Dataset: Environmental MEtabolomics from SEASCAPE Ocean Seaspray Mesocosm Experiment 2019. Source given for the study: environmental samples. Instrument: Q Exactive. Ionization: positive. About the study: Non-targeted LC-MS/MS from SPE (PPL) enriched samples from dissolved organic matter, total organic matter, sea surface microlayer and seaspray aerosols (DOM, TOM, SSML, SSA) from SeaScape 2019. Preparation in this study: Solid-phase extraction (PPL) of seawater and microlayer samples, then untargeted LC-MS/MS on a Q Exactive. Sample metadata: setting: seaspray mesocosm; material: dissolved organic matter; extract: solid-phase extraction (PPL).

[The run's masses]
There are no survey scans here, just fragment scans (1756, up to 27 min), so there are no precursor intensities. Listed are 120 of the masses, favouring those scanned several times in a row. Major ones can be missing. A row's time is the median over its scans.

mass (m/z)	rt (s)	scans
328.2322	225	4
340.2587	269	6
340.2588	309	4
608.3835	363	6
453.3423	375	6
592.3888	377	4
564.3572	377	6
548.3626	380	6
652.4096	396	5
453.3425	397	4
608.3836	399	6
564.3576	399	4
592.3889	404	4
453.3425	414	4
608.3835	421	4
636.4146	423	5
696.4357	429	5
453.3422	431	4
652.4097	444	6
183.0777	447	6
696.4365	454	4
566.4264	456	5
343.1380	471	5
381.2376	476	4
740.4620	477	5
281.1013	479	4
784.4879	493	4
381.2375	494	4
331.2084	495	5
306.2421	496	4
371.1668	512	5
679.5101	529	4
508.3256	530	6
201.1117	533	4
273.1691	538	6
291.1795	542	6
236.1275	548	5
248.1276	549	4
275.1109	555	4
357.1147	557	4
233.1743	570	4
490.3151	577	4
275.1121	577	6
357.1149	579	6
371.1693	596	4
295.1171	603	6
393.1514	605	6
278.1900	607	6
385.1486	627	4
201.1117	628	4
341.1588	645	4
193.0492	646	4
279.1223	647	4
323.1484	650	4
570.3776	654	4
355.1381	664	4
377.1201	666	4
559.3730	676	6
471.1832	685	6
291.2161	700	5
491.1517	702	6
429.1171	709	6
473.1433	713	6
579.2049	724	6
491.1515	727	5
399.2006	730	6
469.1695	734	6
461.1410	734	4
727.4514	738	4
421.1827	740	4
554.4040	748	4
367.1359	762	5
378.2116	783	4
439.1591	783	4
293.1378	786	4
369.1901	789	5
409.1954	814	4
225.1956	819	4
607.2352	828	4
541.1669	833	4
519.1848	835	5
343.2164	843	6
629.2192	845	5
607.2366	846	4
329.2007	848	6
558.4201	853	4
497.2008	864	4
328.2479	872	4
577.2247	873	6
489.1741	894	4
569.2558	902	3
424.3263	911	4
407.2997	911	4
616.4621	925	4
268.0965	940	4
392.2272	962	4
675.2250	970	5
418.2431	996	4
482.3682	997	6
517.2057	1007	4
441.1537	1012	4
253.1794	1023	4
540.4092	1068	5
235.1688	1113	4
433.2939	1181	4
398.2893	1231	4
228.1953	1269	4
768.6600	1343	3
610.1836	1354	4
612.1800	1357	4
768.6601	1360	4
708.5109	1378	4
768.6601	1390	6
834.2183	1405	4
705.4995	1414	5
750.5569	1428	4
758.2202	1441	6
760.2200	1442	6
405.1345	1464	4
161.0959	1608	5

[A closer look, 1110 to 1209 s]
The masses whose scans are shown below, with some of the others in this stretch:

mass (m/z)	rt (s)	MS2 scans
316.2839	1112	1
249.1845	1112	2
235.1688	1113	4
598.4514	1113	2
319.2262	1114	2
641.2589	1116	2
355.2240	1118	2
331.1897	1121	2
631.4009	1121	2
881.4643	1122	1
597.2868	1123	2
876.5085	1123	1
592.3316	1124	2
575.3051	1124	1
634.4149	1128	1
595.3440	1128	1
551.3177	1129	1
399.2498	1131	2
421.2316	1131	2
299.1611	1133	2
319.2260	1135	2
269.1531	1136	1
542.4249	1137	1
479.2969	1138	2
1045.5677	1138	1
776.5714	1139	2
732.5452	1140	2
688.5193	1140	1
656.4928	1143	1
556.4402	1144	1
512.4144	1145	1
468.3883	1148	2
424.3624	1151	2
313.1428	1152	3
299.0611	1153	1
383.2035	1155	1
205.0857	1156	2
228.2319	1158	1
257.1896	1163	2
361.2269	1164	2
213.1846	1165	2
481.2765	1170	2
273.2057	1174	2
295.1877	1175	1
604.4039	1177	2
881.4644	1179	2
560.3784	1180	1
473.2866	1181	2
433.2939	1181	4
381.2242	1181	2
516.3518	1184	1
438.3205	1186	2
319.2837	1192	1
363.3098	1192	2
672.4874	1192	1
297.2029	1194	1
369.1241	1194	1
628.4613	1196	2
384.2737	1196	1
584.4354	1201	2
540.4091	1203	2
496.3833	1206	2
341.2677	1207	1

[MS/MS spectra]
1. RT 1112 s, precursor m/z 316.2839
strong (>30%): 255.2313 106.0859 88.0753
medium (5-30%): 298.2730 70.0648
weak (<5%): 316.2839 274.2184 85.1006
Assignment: [M+H]+ of C18H37NO3; probably N,N-bis(2-hydroxyethyl)tetradecanamide, CCCCCCCCCCCCCC(=O)N(CCO)CCO or a near isomer.
Fragment ions:
  70.0648: C4H8N+
  88.0753: C4H10NO+
  106.0859: C4H12NO2+
  255.2313: C16H31O2+ loss of C2H7NO
  298.2730: C18H36NO2+ loss of H2O
  316.2839: C18H38NO3+ precursor

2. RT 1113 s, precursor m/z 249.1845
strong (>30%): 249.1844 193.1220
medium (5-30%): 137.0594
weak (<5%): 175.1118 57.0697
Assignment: Composition C16H25O2+; not identified further.
Fragment ions:
  137.0594: C8H9O2+ loss of C8H16
  193.1220: C12H17O2+ loss of C4H8
  249.1844: C16H25O2+ precursor

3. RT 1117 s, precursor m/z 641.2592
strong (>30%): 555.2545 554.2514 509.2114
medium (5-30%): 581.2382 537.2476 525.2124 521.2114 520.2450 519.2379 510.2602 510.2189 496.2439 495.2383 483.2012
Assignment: Likely formula C35H36N4O8 ([M+H]+, ion C35H37N4O8+). This scan alone may not settle the call.
Fragment ions:
  495.2383: C30H31N4O3+ loss of C5H6O5
  525.2124: C30H29N4O5+ loss of C5H8O3
  554.2514: C34H36NO6+ loss of CHN3O2
  581.2382: C33H33N4O6+ loss of C2H4O2

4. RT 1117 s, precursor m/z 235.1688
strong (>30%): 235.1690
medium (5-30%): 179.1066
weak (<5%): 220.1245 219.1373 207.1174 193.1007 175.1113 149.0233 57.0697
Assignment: [M+H]+ of C15H22O2, probably 3,5-Ditert-butyl-4-hydroxybenzaldehyde, CC(C)(C)c1cc(C=O)cc(C(C)(C)C)c1O.
Candidates for C15H22O2 [M+H]+, with the chance of each:
  0.73 3,5-Ditert-butyl-4-hydroxybenzaldehyde, CC(C)(C)c1cc(C=O)cc(C(C)(C)C)c1O
  0.19 3,5-Di-tert-butylsalicylaldehyde, CC(C)(C)c1cc(C=O)c(O)c(C(C)(C)C)c1
  0.08 not listed
Fragment ions:
  57.0697: C4H9+ loss of C11H14O2
  179.1066: C11H15O2+ loss of C4H8
  235.1690: C15H23O2+ precursor

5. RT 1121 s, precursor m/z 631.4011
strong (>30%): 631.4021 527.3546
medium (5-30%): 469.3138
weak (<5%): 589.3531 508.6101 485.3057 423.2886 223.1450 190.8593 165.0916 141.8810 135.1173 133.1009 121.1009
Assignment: Likely formula C31H60O11 ([M+Na]+, ion C31H60NaO11+). Another ion of the same compound would help confirm this.
Fragment ions:
  121.1009: C9H13+
  133.1009: C10H13+
  485.3057: C24H46NaO8+ loss of C7H14O3
  527.3546: C27H52NaO8+ loss of C4H8O3
  589.3531: C28H54NaO11+ loss of C3H6
  631.4021: C31H60NaO11+ precursor

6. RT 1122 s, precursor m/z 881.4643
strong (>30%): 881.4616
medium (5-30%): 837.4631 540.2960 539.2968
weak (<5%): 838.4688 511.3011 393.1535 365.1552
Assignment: Likely formula C47H70O14 ([M+Na]+, ion C47H70NaO14+).
Candidates for C47H70O14 [M+Na]+, with the chance of each:
  0.17 pectenotoxin 2, CC1=CC(C)CC2(C)CCC(O2)C23CCC(C)(CC(O2)C2OC(C)(CC2=O)C(O)C2CCC4(CCCC(O4)C(C)C(=O)OC4CC(C5(O)OCCC(C)C5O)OC4C=C1)O2)O3
  0.06 CC1=CC(C)CC2(C)CCC(O2)C23CCC(C)(CC(O2)C2OC(C)(CC2=O)C2OC4(CCCC(O4)C(C)C(=O)OC4CC(C5(O)OCCC(C)C5O)OC4C=C1)CCC2O)O3
  0.77 not listed
Fragment ions:
  365.1552: C17H26NaO7+
  393.1535: C20H25O8+
  511.3011: C29H44NaO6+
  539.2968: C30H44NaO7+
  881.4616: C47H70NaO14+ precursor

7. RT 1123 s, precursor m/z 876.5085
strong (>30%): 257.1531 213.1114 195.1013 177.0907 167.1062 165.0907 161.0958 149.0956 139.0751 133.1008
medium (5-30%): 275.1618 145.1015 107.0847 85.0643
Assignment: Comes out with scan 6, and the two masses fit one molecule, C47H70O14, as [M+Na]+ there and [M+NH4]+ here. The ion is then C47H74NO14+.
Fragment ions:
  85.0643: C5H9O+
  107.0847: C8H11+
  133.1008: C10H13+
  139.0751: C8H11O2+
  145.1015: C11H13+
  149.0956: C10H13O+
  161.0958: C11H13O+
  165.0907: C10H13O2+
  167.1062: C10H15O2+
  177.0907: C11H13O2+
  195.1013: C11H15O3+
  213.1114: C11H17O4+
  257.1531: C17H21O2+

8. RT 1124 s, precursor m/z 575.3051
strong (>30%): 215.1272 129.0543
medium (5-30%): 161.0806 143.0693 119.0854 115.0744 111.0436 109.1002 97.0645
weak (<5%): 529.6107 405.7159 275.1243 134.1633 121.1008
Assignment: Likely formula C28H46O12 ([M+H]+, ion C28H47O12+).
Fragment ions:
  97.0645: C6H9O+
  109.1002: C8H13+
  111.0436: C6H7O2+
  115.0744: C6H11O2+
  119.0854: C9H11+
  121.1008: C9H13+
  129.0543: C6H9O3+
  143.0693: C7H11O3+
  161.0806: C7H13O4+
  215.1272: C11H19O4+

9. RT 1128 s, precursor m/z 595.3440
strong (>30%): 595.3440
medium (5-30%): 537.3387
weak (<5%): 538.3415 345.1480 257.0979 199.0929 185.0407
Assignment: Likely formula C30H52O10 ([M+Na]+, ion C30H52NaO10+).
Candidates for C30H52O10 [M+Na]+, with the chance of each:
  0.34 CCCCCCCCc1ccc(OCCOCCOCCOCCOCCOCCOCCOCC(=O)O)cc1
  0.10 CC(C)(C)CC(C)(C)c1ccc(OCCOCCOCCOCCOCCOCCOCCOCC(=O)O)cc1 (in silico)
  0.56 not listed
Fragment ions:
  185.0407: C6H10NaO5+
  199.0929: C8H16NaO4+
  257.0979: C10H18NaO6+
  537.3387: C28H50NaO8+ loss of C2H2O2
  595.3440: C30H52NaO10+ precursor

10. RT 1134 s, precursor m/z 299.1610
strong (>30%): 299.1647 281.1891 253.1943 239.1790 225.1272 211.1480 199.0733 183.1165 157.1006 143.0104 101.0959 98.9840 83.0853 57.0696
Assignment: [M+H]+ of C12H27O6P; best candidate, uncertain: Bis(2-butoxyethyl) hydrogen phosphate, CCCCOCCOP(=O)(O)OCCOCCCC.
Candidates for C12H27O6P [M+H]+, with the chance of each:
  0.67 Bis(2-butoxyethyl) hydrogen phosphate, CCCCOCCOP(=O)(O)OCCOCCCC
  0.33 not listed
Fragment ions:
  57.0696: C4H9+
  83.0853: C6H11+
  98.9840: H4O4P+
  101.0959: C6H13O+ loss of C6H15O5P
  143.0104: C2H8O5P+ loss of C10H20O
  157.1006: C12H13+
  199.0733: C6H16O5P+ loss of C6H12O

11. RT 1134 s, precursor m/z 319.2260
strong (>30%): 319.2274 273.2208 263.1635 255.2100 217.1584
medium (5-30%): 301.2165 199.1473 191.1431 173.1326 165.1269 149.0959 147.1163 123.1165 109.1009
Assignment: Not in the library, but it fragments like 7-oxo-13-epi-pimara-8,15-dien-18-oic acid (C=CC1(C)CCC2=C(C1)C(=O)CC1C(C)(C(=O)O)CCCC21C) offset by +2.0157 = +H2. Likely C20H30O3, observed as [M+H]+. The link is tentative.
Fragment ions:
  109.1009: C8H13+
  123.1165: C9H15+ loss of C11H16O3
  147.1163: C11H15+ loss of C9H16O3
  149.0959: C10H13O+ loss of C10H18O2
  165.1269: C11H17O+ loss of C9H14O2
  173.1326: C13H17+ loss of C7H14O3
  191.1431: C13H19O+ loss of C7H12O2
  199.1473: C15H19+ loss of C5H12O3
  217.1584: C15H21O+ loss of C5H10O2
  255.2100: C19H27+ loss of CH2O2 + H2O
  263.1635: C16H23O3+ loss of C4H8
  273.2208: C19H29O+ loss of CH2O2
  319.2274: C20H31O3+ precursor

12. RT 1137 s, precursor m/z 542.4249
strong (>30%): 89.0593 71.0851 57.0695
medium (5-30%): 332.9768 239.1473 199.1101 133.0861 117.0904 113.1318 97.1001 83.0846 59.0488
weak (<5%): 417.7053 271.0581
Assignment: Likely formula C27H56O9 ([M+NH4]+, ion C27H60NO9+).
Candidates for C27H56O9 [M+NH4]+, with the chance of each:
  0.11 CCCCCCCCOCC(C)OCC(C)OCC(C)OCCOCCOCCOCCOCCO (in silico)
  0.03 CCCCC(CC)COCC(C)OCC(C)OCC(C)OCCOCCOCCOCCOCCO (in silico)
  0.86 not listed
Fragment ions:
  57.0695: C4H9+
  59.0488: C3H7O+
  71.0851: C5H11+
  83.0846: C6H11+
  89.0593: C4H9O2+
  97.1001: C7H13+
  113.1318: C8H17+
  117.0904: C6H13O2+
  133.0861: C6H13O3+
  239.1473: C10H23O6+

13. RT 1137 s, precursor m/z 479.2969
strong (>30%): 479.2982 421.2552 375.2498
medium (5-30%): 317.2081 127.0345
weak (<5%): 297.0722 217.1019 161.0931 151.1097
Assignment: Likely formula C25H44O7 ([M+Na]+, ion C25H44NaO7+).
Fragment ions:
  317.2081: C18H30NaO3+ loss of C7H14O4
  375.2498: C21H36NaO4+ loss of C4H8O3
  421.2552: C22H38NaO6+ loss of C3H6O
  479.2982: C25H44NaO7+ precursor

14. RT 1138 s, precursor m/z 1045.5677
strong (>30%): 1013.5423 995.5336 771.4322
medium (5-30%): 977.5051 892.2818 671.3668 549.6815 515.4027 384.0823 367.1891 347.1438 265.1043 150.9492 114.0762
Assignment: Best ion formula, uncertain: C54H86NaO18+.
Fragment ions:
  265.1043: C12H18NaO5+
  367.1891: C23H27O4+
  771.4322: C34H68NaO17+
  977.5051: C49H78NaO18+ loss of C5H8
  1013.5423: C53H82NaO17+ loss of CH4O

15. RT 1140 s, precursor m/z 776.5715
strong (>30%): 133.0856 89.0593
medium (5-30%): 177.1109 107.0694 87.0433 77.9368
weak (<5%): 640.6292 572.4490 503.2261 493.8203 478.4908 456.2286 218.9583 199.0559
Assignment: Best ion formula, uncertain: C38H82NO14+. The call may need more than this one scan.
Candidates for C38H78O14 [M+NH4]+, with the chance of each:
  0.23 CCCCCCCCCCCCOCCOCCOCCOCCOCCOCCOCCOCCOCCOCCOCCOCCOCCO
  0.77 not listed
Fragment ions:
  87.0433: C4H7O2+
  89.0593: C4H9O2+
  107.0694: C4H11O3+
  133.0856: C6H13O3+
  177.1109: C8H17O4+

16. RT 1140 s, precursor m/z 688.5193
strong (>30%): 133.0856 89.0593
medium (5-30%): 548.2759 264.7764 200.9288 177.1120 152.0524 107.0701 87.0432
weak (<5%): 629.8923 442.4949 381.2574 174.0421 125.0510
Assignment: Tentatively CCCCCCCCCCCCOCCOCCOCCOCCOCCOCCOCCOCCOCCOCCOCCO or a related isomer (C34H70O12, [M+NH4]+). This scan alone may not settle the call.
Fragment ions:
  87.0432: C4H7O2+
  89.0593: C4H9O2+
  107.0701: C4H11O3+
  133.0856: C6H13O3+
  177.1120: C8H17O4+

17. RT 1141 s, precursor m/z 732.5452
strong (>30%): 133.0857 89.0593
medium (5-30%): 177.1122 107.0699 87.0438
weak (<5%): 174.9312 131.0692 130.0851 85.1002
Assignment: Tentatively CCCCCCCCCCCCOCCOCCOCCOCCOCCOCCOCCOCCOCCOCCOCCOCCO or a related isomer (C36H74O13, [M+NH4]+).
Fragment ions:
  87.0438: C4H7O2+
  89.0593: C4H9O2+
  107.0699: C4H11O3+
  131.0692: C6H11O3+
  133.0857: C6H13O3+
  177.1122: C8H17O4+

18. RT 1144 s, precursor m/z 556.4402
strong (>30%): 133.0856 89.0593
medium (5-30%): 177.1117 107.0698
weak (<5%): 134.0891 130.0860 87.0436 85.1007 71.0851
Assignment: [M+NH4]+ of C28H58O9; probably Octaethylene glycol monododecyl ether, CCCCCCCCCCCCOCCOCCOCCOCCOCCOCCOCCOCCO or a near isomer.
Fragment ions:
  87.0436: C4H7O2+
  89.0593: C4H9O2+
  107.0698: C4H11O3+
  133.0856: C6H13O3+
  177.1117: C8H17O4+

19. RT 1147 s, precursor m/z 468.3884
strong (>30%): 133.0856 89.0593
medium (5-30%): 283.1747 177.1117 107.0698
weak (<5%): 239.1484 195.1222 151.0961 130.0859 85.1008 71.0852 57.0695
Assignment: Likely formula C24H50O7 ([M+NH4]+, ion C24H54NO7+).
Candidates for C24H50O7 [M+NH4]+, with the chance of each:
  0.38 Hexaethylene glycol monododecyl ether, CCCCCCCCCCCCOCCOCCOCCOCCOCCOCCO
  0.05 CCCCCCCCCCC(C)OCCOCCOCCOCCOCCOCCO (in silico)
  0.57 not listed
Fragment ions:
  107.0698: C4H11O3+
  151.0961: C6H15O4+
  239.1484: C10H23O6+
  283.1747: C12H27O7+ loss of C12H27N

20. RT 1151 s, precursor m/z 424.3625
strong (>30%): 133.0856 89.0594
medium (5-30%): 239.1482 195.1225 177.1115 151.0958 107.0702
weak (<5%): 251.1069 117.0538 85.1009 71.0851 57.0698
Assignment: [M+NH4]+ of C22H46O6; probably Laureth-5, CCCCCCCCCCCCOCCOCCOCCOCCOCCO or a near isomer.
Fragment ions:
  85.1009: C6H13+
  107.0702: C4H11O3+
  151.0958: C6H15O4+
  195.1225: C8H19O5+
  239.1482: C10H23O6+ loss of C12H27N

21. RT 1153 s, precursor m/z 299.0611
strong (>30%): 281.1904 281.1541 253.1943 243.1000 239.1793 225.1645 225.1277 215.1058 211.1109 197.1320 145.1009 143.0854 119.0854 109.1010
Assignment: Best ion formula, uncertain: C9H15O11+. May be an in-source fragment.

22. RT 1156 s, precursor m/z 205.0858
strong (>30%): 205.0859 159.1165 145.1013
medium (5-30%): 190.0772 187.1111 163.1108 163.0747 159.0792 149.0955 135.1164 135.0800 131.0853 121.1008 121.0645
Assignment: Composition C12H13O3+; not identified further.
Fragment ions:
  121.0645: C8H9O+ loss of C4H4O2
  121.1008: C9H13+ loss of C3O3
  131.0853: C10H11+ loss of C2H2O3
  135.0800: C9H11O+ loss of C3H2O2
  149.0955: C10H13O+ loss of C2O2
  159.0792: C11H11O+ loss of CH2O2
  163.0747: C10H11O2+ loss of C2H2O
  205.0859: C12H13O3+ precursor

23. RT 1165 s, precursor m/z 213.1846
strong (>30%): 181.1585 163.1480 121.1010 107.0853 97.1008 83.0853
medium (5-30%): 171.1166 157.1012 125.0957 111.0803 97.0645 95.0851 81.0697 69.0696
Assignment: Composition C13H25O2+; not identified further.
Candidates for C13H26O3 [M+H-H2O]+, with the chance of each:
  0.07 methyl 5-hydroxydodecanoate, CCCCCCCC(O)CCCC(=O)OC
  0.05 methyl 10-hydroxydodecanoate, CCC(O)CCCCCCCCC(=O)OC
  0.03 methyl 4-hydroxydodecanoate, CCCCCCCCC(O)CCC(=O)OC
  0.85 not listed
Fragment ions:
  69.0696: C5H9+ loss of C8H16O2
  81.0697: C6H9+ loss of C7H16O2
  83.0853: C6H11+ loss of C7H14O2
  95.0851: C7H11+ loss of C6H14O2
  97.0645: C6H9O+ loss of C7H16O
  97.1008: C7H13+ loss of C6H12O2
  107.0853: C8H11+
  111.0803: C7H11O+ loss of C6H14O
  125.0957: C8H13O+ loss of C5H12O
  163.1480: C12H19+
  181.1585: C12H21O+ loss of CH4O

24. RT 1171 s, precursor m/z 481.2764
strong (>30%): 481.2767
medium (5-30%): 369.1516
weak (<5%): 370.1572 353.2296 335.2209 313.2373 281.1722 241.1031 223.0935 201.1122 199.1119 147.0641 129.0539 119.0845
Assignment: Likely formula C24H42O8 ([M+Na]+, ion C24H42NaO8+).
Fragment ions:
  129.0539: C6H9O3+
  201.1122: C10H17O4+
  223.0935: C10H16NaO4+
  241.1031: C10H18NaO5+
  281.1722: C14H26NaO4+
  313.2373: C18H33O4+ loss of C6H9NaO4
  335.2209: C20H31O4+
  353.2296: C18H34NaO5+ loss of C6H8O3
  369.1516: C16H26NaO8+ loss of C8H16
  481.2767: C24H42NaO8+ precursor

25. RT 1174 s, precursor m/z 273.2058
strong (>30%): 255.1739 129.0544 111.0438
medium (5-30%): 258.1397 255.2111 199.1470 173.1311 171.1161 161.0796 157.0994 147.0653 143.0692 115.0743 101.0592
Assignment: Likely formula C15H28O4 ([M+H]+, ion C15H29O4+).
Fragment ions:
  101.0592: C5H9O2+ loss of C10H20O2
  111.0438: C6H7O2+
  115.0743: C6H11O2+ loss of C9H18O2
  129.0544: C6H9O3+ loss of C9H20O
  143.0692: C7H11O3+ loss of C8H18O
  147.0653: C6H11O4+ loss of C9H18
  161.0796: C7H13O4+ loss of C8H16
  171.1161: C13H15+
  173.1311: C13H17+

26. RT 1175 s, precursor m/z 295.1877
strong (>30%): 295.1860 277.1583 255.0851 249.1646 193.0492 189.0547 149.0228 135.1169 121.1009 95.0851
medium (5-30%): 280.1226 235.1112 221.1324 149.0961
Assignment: Appears at about the same time as scan 25, and together they fit one molecule, C15H28O4, as [M+H]+ there and [M+Na]+ here. So this ion is probably C15H28NaO4+.

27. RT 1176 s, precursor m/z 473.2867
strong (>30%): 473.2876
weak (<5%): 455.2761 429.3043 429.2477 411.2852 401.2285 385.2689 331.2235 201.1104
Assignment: Likely formula C26H42O6 ([M+Na]+, ion C26H42NaO6+).
Candidates for C26H42O6 [M+Na]+, with the chance of each:
  0.12 CCCC1(C)CC2OC(=O)C=CC(C)CC3(O)OC(CC3(C)O)C(C)C=C(C)CCC2O1
  0.07 CCCC1(C)CC2OC(=O)C=CC(C)CC(=O)C(C)(O)CC(O)C(C)C=C(C)CCC2O1
  0.81 not listed
Fragment ions:
  331.2235: C19H32NaO3+ loss of C7H10O3
  401.2285: C22H34NaO5+ loss of C4H8O
  411.2852: C25H40NaO3+ loss of CH2O3
  455.2761: C26H40NaO5+ loss of H2O
  473.2876: C26H42NaO6+ precursor

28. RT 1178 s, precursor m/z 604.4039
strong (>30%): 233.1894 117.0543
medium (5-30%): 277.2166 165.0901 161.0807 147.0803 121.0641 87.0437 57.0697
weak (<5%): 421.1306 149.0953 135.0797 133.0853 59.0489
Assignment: Likely formula C31H54O10 ([M+NH4]+, ion C31H58NO10+). Likely class: Benzene and substituted derivatives.
Candidates for C31H54O10 [M+NH4]+, with the chance of each:
  0.17 COC(=O)COCCOCCOCCOCCOCCOCCOCCOc1ccc(C(C)(C)CC(C)(C)C)cc1 (in silico)
  0.10 CCCCCCCCc1ccc(OCCOCCOCCOCCOCCOCCOCCOCC(=O)OC)cc1
  0.73 not listed
Fragment ions:
  57.0697: C4H9+
  59.0489: C3H7O+
  87.0437: C4H7O2+
  117.0543: C5H9O3+
  121.0641: C8H9O+
  133.0853: C6H13O3+
  135.0797: C9H11O+
  147.0803: C10H11O+
  161.0807: C7H13O4+
  165.0901: C10H13O2+
  233.1894: C16H25O+

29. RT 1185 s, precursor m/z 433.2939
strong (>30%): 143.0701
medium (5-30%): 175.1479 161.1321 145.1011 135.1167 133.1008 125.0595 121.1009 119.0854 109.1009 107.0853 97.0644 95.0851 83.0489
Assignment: Composition C26H41O5+; not identified further.
Fragment ions:
  83.0489: C5H7O+
  95.0851: C7H11+
  97.0644: C6H9O+
  107.0853: C8H11+
  109.1009: C8H13+
  119.0854: C9H11+
  121.1009: C9H13+
  125.0595: C7H9O2+
  133.1008: C10H13+
  135.1167: C10H15+
  143.0701: C7H11O3+
  145.1011: C11H13+
  161.1321: C12H17+
  175.1479: C13H19+

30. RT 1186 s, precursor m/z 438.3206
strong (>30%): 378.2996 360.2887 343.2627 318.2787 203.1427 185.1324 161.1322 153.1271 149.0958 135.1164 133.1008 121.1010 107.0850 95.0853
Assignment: Composition C25H44NO5+; not identified further.
Fragment ions:
  95.0853: C7H11+
  107.0850: C8H11+
  121.1010: C9H13+
  133.1008: C10H13+
  135.1164: C10H15+
  149.0958: C10H13O+
  153.1271: C10H17O+
  161.1322: C12H17+
  185.1324: C14H17+
  203.1427: C14H19O+
  318.2787: C21H36NO+ loss of C4H8O4
  343.2627: C23H35O2+
  360.2887: C23H38NO2+ loss of C2H6O3
  378.2996: C23H40NO3+ loss of C2H4O2

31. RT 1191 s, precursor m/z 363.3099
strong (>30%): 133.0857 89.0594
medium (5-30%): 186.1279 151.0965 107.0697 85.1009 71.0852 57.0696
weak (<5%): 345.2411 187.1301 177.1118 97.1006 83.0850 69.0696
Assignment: C20H42O5, [M+H]+: 3,6,9,12-Tetraoxatetracosan-1-ol or an isomer (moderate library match). C(CCCCCCCCC)CCOCCOCCOCCOCCO The spectrum does not place double bonds or branches.
Fragment ions:
  57.0696: C4H9+
  69.0696: C5H9+
  71.0852: C5H11+
  83.0850: C6H11+
  85.1009: C6H13+
  97.1006: C7H13+
  107.0697: C4H11O3+
  151.0965: C6H15O4+

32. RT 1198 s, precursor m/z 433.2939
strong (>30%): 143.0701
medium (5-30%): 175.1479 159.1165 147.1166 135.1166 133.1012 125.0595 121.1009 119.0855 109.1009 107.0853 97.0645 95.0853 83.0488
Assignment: Composition C26H41O5+; not identified further.
Fragment ions:
  83.0488: C5H7O+
  95.0853: C7H11+
  97.0645: C6H9O+
  107.0853: C8H11+
  109.1009: C8H13+
  119.0855: C9H11+
  121.1009: C9H13+
  125.0595: C7H9O2+
  133.1012: C10H13+
  135.1166: C10H15+
  143.0701: C7H11O3+
  147.1166: C11H15+
  159.1165: C12H15+
  175.1479: C13H19+

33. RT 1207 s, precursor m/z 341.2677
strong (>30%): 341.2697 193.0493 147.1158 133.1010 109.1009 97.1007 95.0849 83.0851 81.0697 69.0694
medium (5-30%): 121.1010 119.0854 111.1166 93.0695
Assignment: Level 3: related to MG 18:1, with -CH4 (-16.0313 Da). So [M+H]+ of C20H36O4. The scaffold is a hypothesis.
Fragment ions:
  69.0694: C5H9+
  81.0697: C6H9+
  83.0851: C6H11+
  93.0695: C7H9+
  95.0849: C7H11+
  97.1007: C7H13+
  109.1009: C8H13+
  111.1166: C8H15+
  119.0854: C9H11+
  121.1010: C9H13+
  133.1010: C10H13+
  147.1158: C11H15+
  341.2697: C20H37O4+ precursor

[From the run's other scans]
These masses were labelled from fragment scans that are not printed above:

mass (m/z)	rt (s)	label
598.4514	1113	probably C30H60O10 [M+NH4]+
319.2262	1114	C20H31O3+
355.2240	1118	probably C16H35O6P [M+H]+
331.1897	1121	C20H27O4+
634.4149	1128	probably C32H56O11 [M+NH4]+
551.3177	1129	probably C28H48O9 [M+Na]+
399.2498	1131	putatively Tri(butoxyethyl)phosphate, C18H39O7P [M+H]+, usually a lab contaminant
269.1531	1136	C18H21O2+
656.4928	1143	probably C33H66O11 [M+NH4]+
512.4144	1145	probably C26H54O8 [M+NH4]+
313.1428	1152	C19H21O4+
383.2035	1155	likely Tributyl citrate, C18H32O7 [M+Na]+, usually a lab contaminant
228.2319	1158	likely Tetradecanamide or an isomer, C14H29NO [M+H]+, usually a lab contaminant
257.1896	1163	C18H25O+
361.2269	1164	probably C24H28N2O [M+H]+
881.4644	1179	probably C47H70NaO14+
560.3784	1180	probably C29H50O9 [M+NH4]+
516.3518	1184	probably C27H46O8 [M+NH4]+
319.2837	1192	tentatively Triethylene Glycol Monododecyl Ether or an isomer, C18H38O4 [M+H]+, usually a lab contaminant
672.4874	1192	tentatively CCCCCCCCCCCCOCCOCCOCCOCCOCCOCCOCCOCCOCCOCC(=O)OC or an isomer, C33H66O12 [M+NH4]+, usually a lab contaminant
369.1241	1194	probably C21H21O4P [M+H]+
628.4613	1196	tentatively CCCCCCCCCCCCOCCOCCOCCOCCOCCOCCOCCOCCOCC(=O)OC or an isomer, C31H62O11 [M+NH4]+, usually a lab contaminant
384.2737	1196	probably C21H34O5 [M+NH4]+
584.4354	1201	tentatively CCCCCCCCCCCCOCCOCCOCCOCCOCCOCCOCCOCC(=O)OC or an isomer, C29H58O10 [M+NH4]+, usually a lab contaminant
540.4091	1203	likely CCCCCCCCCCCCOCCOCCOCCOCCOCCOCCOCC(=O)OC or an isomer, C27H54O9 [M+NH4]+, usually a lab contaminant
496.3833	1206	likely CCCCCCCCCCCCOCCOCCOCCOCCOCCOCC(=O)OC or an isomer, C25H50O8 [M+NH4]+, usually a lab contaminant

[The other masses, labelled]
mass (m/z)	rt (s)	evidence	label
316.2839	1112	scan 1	likely N,N-bis(2-hydroxyethyl)tetradecanamide or an isomer, C18H37NO3 [M+H]+, usually a lab contaminant
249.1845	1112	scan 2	C16H25O2+
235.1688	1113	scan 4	likely 3,5-Ditert-butyl-4-hydroxybenzaldehyde, C15H22O2 [M+H]+, usually a lab contaminant
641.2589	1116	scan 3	probably C35H36N4O8 [M+H]+
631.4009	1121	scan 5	probably C31H60O11 [M+Na]+
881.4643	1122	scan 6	probably C47H70O14 [M+Na]+
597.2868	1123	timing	probably [M+Na]+ of the molecule that gives 575.3051 (C28H46O12)
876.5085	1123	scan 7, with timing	probably [M+NH4]+ of the molecule that gives 881.4643 (C47H70O14)
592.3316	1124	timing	probably [M+NH4]+ of the molecule that gives 575.3051 (C28H46O12)
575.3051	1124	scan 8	probably C28H46O12 [M+H]+
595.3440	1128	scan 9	probably C30H52O10 [M+Na]+
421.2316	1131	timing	probably [M+Na]+ of the molecule that gives 399.2498 (putatively Tri(butoxyethyl)phosphate), usually a lab contaminant
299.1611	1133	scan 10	tentatively Bis(2-butoxyethyl) hydrogen phosphate, C12H27O6P [M+H]+, usually a lab contaminant
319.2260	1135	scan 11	probably C20H30O3 [M+H]+
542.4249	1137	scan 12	probably C27H56O9 [M+NH4]+
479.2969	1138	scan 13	probably C25H44O7 [M+Na]+
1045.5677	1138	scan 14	tentatively C54H86NaO18+
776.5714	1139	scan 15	tentatively C38H82NO14+
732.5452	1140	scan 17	tentatively CCCCCCCCCCCCOCCOCCOCCOCCOCCOCCOCCOCCOCCOCCOCCOCCO or an isomer, C36H74O13 [M+NH4]+, usually a lab contaminant
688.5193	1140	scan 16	tentatively CCCCCCCCCCCCOCCOCCOCCOCCOCCOCCOCCOCCOCCOCCOCCO or an isomer, C34H70O12 [M+NH4]+, usually a lab contaminant
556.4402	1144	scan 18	likely Octaethylene glycol monododecyl ether or an isomer, C28H58O9 [M+NH4]+, usually a lab contaminant
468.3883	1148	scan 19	probably C24H50O7 [M+NH4]+
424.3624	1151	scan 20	likely Laureth-5 or an isomer, C22H46O6 [M+NH4]+, usually a lab contaminant
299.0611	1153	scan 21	tentatively C9H15O11+
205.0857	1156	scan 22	C12H13O3+
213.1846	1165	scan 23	C13H25O2+
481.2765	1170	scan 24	probably C24H42O8 [M+Na]+
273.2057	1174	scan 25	probably C15H28O4 [M+H]+
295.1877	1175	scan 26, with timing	probably [M+Na]+ of the molecule that gives 273.2057 (C15H28O4)
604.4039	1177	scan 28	probably C31H54O10 [M+NH4]+
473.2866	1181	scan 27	probably C26H42O6 [M+Na]+
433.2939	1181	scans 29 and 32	C26H41O5+
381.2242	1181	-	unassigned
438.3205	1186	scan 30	C25H44NO5+
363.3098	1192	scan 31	tentatively 3,6,9,12-Tetraoxatetracosan-1-ol or an isomer, C20H42O5 [M+H]+, usually a lab contaminant
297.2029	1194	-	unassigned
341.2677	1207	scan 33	probably C20H36O4 [M+H]+

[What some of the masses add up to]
- At 1122 s, 2 masses probably come from one molecule, C47H70O14: 881.4643 [M+Na]+ and 876.5085 [M+NH4]+.
- At 1124 s, 3 masses probably come from one molecule, C28H46O12: 575.3051 [M+H]+, 597.2868 [M+Na]+ and 592.3316 [M+NH4]+.
- At 1131 s, 2 masses probably come from one molecule, putatively Tri(butoxyethyl)phosphate (C18H39O7P), usually a lab contaminant: 399.2498 [M+H]+ and 421.2316 [M+Na]+.
- At 1174 s, 2 masses probably come from one molecule, C15H28O4: 273.2057 [M+H]+ and 295.1877 [M+Na]+.